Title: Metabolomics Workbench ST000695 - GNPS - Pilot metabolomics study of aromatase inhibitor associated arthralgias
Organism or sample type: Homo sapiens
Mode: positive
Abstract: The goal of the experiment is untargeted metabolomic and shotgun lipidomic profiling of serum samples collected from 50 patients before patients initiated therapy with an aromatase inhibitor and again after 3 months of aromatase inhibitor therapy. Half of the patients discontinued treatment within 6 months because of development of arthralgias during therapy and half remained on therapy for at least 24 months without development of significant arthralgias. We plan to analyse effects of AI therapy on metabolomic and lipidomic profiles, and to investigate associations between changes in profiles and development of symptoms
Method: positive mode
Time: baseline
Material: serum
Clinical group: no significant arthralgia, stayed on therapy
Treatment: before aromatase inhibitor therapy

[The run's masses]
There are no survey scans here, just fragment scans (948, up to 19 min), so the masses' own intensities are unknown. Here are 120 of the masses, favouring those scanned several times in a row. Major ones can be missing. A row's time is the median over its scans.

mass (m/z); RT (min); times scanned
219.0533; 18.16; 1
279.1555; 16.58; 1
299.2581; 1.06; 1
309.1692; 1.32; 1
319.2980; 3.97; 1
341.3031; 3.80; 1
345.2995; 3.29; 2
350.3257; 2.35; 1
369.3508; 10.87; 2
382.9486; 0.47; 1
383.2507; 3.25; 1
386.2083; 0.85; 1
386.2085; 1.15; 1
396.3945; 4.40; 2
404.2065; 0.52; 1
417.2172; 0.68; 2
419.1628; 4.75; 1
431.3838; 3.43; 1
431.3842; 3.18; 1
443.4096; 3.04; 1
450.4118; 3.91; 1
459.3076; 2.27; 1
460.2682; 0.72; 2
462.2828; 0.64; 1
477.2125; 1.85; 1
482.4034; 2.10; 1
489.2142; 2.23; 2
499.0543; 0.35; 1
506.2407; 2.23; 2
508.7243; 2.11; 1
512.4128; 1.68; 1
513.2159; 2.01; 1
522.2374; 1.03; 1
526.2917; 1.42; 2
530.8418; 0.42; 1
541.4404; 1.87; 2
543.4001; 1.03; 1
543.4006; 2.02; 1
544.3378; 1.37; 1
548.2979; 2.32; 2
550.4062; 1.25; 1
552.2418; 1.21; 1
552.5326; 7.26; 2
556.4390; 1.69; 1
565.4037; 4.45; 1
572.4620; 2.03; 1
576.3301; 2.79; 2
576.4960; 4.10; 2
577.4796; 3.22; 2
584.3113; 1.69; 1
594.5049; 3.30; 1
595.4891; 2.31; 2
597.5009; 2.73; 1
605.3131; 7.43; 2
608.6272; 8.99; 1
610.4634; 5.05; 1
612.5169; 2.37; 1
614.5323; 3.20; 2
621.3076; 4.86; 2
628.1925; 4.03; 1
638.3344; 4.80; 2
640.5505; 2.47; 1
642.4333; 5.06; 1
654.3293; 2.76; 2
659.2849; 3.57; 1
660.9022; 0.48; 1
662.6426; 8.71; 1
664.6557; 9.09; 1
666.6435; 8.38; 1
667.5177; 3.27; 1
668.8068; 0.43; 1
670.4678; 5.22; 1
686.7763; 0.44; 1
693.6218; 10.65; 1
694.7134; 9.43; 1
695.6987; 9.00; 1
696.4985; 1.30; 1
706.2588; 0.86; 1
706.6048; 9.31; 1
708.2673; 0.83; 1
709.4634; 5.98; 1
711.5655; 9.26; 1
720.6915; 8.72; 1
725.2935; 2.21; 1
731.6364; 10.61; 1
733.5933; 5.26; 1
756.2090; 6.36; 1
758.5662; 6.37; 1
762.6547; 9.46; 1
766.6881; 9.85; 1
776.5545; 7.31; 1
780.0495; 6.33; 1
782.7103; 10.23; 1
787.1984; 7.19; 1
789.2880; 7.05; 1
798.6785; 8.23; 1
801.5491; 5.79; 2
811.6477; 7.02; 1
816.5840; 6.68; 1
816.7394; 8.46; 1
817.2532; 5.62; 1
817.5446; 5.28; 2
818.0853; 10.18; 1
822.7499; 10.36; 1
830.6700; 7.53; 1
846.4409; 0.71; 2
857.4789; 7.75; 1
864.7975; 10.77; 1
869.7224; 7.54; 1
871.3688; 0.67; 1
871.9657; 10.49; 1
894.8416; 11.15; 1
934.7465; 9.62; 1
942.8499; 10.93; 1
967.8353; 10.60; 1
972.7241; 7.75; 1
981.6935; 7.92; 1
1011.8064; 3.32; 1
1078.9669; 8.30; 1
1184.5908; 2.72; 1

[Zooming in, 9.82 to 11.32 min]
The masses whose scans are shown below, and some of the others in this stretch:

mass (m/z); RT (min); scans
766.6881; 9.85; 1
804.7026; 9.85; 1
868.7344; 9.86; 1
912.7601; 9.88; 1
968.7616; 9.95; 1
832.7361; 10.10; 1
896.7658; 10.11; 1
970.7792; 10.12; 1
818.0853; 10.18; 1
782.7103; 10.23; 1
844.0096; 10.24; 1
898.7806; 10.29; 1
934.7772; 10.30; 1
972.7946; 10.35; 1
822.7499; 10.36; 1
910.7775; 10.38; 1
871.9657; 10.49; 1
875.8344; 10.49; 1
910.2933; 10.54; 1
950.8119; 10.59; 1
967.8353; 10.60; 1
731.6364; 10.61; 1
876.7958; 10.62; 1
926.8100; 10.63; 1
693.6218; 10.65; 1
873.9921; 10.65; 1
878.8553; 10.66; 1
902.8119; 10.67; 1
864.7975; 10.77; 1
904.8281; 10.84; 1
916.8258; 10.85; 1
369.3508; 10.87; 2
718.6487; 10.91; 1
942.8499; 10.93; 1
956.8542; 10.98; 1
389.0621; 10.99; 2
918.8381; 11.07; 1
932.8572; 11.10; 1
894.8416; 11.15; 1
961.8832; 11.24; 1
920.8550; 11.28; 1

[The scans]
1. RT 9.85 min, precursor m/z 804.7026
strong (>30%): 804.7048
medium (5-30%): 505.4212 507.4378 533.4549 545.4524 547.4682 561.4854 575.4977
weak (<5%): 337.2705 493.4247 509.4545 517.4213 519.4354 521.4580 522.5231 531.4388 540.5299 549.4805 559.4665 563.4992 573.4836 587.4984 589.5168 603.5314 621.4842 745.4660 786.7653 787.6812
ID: Composition C50H94NO6+; not identified further. Class: Glycerolipids.
Annotated peaks: 804.7048 precursor; 787.6812 C50H91O6+ loss of NH3; 603.5314 C39H71O4+; 589.5168 C38H69O4+; 573.4836 C37H65O4+; 563.4992 C36H67O4+; 561.4854 C36H65O4+; 547.4682 C35H63O4+; 545.4524 C35H61O4+; 540.5299 C38H68O+•; 533.4549 C34H61O4+; 531.4388 C34H59O4+; 522.5231 C34H68NO2+; 521.4580 C33H61O4+; 517.4213 C33H57O4+; 509.4545 C32H61O4+; 507.4378 C32H59O4+; 493.4247 C31H57O4+

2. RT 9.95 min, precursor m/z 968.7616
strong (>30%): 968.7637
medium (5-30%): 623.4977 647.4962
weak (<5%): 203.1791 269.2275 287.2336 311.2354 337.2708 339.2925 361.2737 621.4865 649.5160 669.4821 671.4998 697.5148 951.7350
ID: Composition C63H102NO6+; not identified further.

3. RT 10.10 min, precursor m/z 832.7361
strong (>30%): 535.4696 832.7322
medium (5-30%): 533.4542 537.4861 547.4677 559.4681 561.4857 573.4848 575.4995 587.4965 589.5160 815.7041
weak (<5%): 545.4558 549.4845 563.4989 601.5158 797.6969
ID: Composition C52H98NO6+; not identified further. Class: Glycerolipids.
Annotated peaks: 832.7322 precursor; 797.6969 C52H93O5+ loss of H2O + NH3; 601.5158 C39H69O4+; 589.5160 C38H69O4+; 575.4995 C37H67O4+; 573.4848 C37H65O4+; 561.4857 C36H65O4+; 559.4681 C36H63O4+; 549.4845 C35H65O4+; 545.4558 C35H61O4+; 537.4861 C34H65O4+; 535.4696 C34H63O4+; 533.4542 C34H61O4+

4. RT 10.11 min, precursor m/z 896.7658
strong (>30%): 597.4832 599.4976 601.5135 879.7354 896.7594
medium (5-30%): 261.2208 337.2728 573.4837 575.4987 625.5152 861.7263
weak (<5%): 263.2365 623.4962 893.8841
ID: Precursor ion composition C57H102NO6+; no structure assigned.
Annotated peaks: 896.7594 precursor; 625.5152 C41H69O4+; 573.4837 C37H65O4+; 337.2728 C21H37O3+; 263.2365 C18H31O+; 261.2208 C18H29O+

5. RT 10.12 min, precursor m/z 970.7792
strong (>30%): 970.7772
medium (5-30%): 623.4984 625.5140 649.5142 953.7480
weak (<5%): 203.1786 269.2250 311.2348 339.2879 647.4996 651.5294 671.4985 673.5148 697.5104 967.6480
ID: Formula only (level 4): ion C63H104NO6+; adduct uncertain.
Annotated peaks: 970.7772 precursor; 673.5148 C45H69O4+; 671.4985 C45H67O4+; 649.5142 C43H69O4+; 647.4996 C43H67O4+; 339.2879 C21H39O3+; 311.2348 C22H31O+; 269.2250 C20H29+; 203.1786 C15H23+

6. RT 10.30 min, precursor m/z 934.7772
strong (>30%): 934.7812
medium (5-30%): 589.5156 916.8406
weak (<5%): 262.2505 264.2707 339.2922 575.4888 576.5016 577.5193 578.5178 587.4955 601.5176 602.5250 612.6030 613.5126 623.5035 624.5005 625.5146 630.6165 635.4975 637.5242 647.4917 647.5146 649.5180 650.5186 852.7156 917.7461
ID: triacylglycerol; TG 57:8; C60H100O6; [M+NH4]+.
Annotated peaks: 934.7812 precursor; 649.5180 C43H69O4+; 630.6165 C42H80NO2+; 625.5146 C41H69O4+; 624.5005 C40H66NO4+; 623.5035 C41H67O4+; 601.5176 C39H69O4+; 589.5156 C38H69O4+; 578.5178 C36H68NO4+; 577.5193 C37H69O4+; 576.5016 C36H66NO4+

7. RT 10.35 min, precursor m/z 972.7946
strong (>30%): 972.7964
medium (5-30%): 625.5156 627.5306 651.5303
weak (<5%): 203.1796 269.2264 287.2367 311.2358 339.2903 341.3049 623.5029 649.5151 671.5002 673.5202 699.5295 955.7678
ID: [M+NH4]+ of TG 60:10, C63H102O6 (rule-based lipid annotation).
Annotated peaks: 972.7964 precursor; 955.7678 C63H103O6+ loss of NH3; 699.5295 C47H71O4+; 673.5202 C45H69O4+; 671.5002 C45H67O4+; 651.5303 C43H71O4+; 649.5151 C43H69O4+; 627.5306 C41H71O4+; 625.5156 C41H69O4+; 623.5029 C41H67O4+; 341.3049 C21H41O3+; 339.2903 C21H39O3+; 311.2358 C22H31O+; 287.2367 C20H31O+; 269.2264 C20H29+; 203.1796 C15H23+

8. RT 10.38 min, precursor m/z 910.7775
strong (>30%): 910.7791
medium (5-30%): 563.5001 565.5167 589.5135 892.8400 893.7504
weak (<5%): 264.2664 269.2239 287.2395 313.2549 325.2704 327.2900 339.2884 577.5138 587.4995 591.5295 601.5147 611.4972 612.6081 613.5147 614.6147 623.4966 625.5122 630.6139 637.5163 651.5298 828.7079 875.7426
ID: Composition C58H104NO6+; not identified further.

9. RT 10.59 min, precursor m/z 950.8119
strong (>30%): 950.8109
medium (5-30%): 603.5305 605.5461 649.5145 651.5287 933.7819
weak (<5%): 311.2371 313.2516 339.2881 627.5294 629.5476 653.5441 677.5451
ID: Composition C61H108NO6+; not identified further. Class: Glycerolipids.
Annotated peaks: 950.8109 precursor; 649.5145 C43H69O4+; 629.5476 C41H73O4+; 605.5461 C39H73O4+; 603.5305 C39H71O4+; 339.2881 C21H39O3+; 313.2516 C22H33O+; 311.2371 C22H31O+

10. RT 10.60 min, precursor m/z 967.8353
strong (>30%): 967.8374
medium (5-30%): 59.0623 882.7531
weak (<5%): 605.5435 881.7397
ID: Ion formula probably C61H111N2O6+. Another ion of the same compound would help confirm this.
Annotated peaks: 967.8374 precursor; 882.7531 C56H100NO6+ loss of C5H11N; 881.7397 C55H97N2O6+ loss of C6H14

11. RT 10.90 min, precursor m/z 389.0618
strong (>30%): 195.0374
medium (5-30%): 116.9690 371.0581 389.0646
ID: The ion at 195.0374 would be the monomer if this is a proton-bound dimer. Ranked ion formulas (unconfirmed): C19H19BrFN2O+, score 0.13. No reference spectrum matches.

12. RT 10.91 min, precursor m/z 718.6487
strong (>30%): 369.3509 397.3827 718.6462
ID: Fragments are those of a cholesteryl ester. Mass fits CE 22:4, C49H80O2, as [M+NH4]+. Double-bond position and branching are not determined.
Annotated peaks: 718.6462 precursor; 397.3827 C29H49+; 369.3509 C27H45+

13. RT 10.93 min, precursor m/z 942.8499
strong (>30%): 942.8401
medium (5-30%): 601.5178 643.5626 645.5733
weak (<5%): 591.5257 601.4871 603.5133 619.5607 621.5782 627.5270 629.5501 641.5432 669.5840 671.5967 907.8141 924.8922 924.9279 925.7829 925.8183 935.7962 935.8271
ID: No formula scored well. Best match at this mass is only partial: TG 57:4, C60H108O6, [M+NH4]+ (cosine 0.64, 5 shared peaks).

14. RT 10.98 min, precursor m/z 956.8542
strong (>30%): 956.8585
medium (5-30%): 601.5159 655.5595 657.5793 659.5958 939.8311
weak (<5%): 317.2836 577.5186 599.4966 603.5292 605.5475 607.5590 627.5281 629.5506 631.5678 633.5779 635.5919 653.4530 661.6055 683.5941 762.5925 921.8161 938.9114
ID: [M+NH4]+ of TG 58:4, C61H110O6 (rule-based lipid annotation). Sum composition; the individual chains are not resolved.
Annotated peaks: 956.8585 precursor; 939.8311 C61H111O6+ loss of NH3; 683.5941 C45H79O4+; 659.5958 C43H79O4+; 657.5793 C43H77O4+; 633.5779 C41H77O4+; 631.5678 C41H75O4+; 629.5506 C41H73O4+; 605.5475 C39H73O4+; 601.5159 C39H69O4+; 577.5186 C37H69O4+; 317.2836 C22H37O+

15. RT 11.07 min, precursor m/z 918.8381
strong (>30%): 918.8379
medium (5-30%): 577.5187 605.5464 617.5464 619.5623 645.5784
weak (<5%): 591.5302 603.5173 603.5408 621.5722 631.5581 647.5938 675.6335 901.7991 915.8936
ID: [M+NH4]+ of TG 55:2, C58H108O6 (rule-based lipid annotation). Sum composition; the individual chains are not resolved.
Annotated peaks: 918.8379 precursor; 675.6335 C44H83O4+; 647.5938 C42H79O4+; 645.5784 C42H77O4+; 631.5581 C40H73NO4+•; 619.5623 C40H75O4+; 617.5464 C40H73O4+; 605.5464 C39H73O4+; 577.5187 C37H69O4+

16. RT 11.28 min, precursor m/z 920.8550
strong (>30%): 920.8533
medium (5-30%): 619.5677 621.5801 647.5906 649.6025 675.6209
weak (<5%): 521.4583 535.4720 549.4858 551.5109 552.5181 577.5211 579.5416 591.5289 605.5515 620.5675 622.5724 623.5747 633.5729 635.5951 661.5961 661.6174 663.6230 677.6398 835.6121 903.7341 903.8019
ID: Formula only (level 4): ion C58H114NO6+; adduct uncertain.
Annotated peaks: 920.8533 precursor; 677.6398 C44H85O4+; 675.6209 C43H81NO4+•; 661.6174 C43H81O4+; 661.5961 C42H79NO4+•; 635.5951 C41H79O4+; 622.5724 C39H76NO4+; 621.5801 C40H77O4+; 619.5677 C40H75O4+; 605.5515 C39H73O4+; 577.5211 C37H69O4+; 549.4858 C35H65O4+; 535.4720 C34H63O4+; 521.4583 C33H61O4+

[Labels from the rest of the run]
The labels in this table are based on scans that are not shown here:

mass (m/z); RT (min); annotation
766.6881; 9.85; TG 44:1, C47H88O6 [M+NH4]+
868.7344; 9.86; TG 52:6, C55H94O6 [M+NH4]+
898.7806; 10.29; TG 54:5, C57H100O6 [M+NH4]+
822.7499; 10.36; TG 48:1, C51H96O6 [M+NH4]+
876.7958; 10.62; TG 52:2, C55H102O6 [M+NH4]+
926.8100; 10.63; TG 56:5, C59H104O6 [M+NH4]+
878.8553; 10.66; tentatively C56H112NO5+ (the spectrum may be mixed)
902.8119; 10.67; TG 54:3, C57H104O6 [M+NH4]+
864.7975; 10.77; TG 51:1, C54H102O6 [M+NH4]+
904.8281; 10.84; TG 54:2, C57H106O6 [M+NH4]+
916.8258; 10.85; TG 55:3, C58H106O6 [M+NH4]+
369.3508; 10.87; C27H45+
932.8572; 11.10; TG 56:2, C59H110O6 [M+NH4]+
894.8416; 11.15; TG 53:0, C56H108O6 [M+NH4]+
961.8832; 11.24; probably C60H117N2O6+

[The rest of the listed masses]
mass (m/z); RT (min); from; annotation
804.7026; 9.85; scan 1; C50H94NO6+
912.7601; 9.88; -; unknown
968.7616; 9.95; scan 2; probably C63H102NO6+
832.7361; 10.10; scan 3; C52H98NO6+
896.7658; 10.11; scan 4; C57H102NO6+
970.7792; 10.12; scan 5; C63H104NO6+
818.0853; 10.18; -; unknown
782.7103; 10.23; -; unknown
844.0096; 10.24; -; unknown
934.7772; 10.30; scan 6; TG 57:8, C60H100O6 [M+NH4]+
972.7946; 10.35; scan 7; TG 60:10, C63H102O6 [M+NH4]+
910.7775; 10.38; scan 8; probably C58H104NO6+
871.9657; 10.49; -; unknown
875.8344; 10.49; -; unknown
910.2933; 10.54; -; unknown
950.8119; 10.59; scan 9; C61H108NO6+
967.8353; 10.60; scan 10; tentatively C61H111N2O6+
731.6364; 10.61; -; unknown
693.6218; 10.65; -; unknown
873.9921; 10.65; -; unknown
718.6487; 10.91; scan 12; CE 22:4, C49H80O2 [M+NH4]+
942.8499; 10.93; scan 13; unknown
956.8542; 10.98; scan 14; TG 58:4, C61H110O6 [M+NH4]+
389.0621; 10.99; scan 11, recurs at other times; unknown (perhaps background, or a peak's tail)
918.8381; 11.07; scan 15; TG 55:2, C58H108O6 [M+NH4]+
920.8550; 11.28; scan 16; C58H114NO6+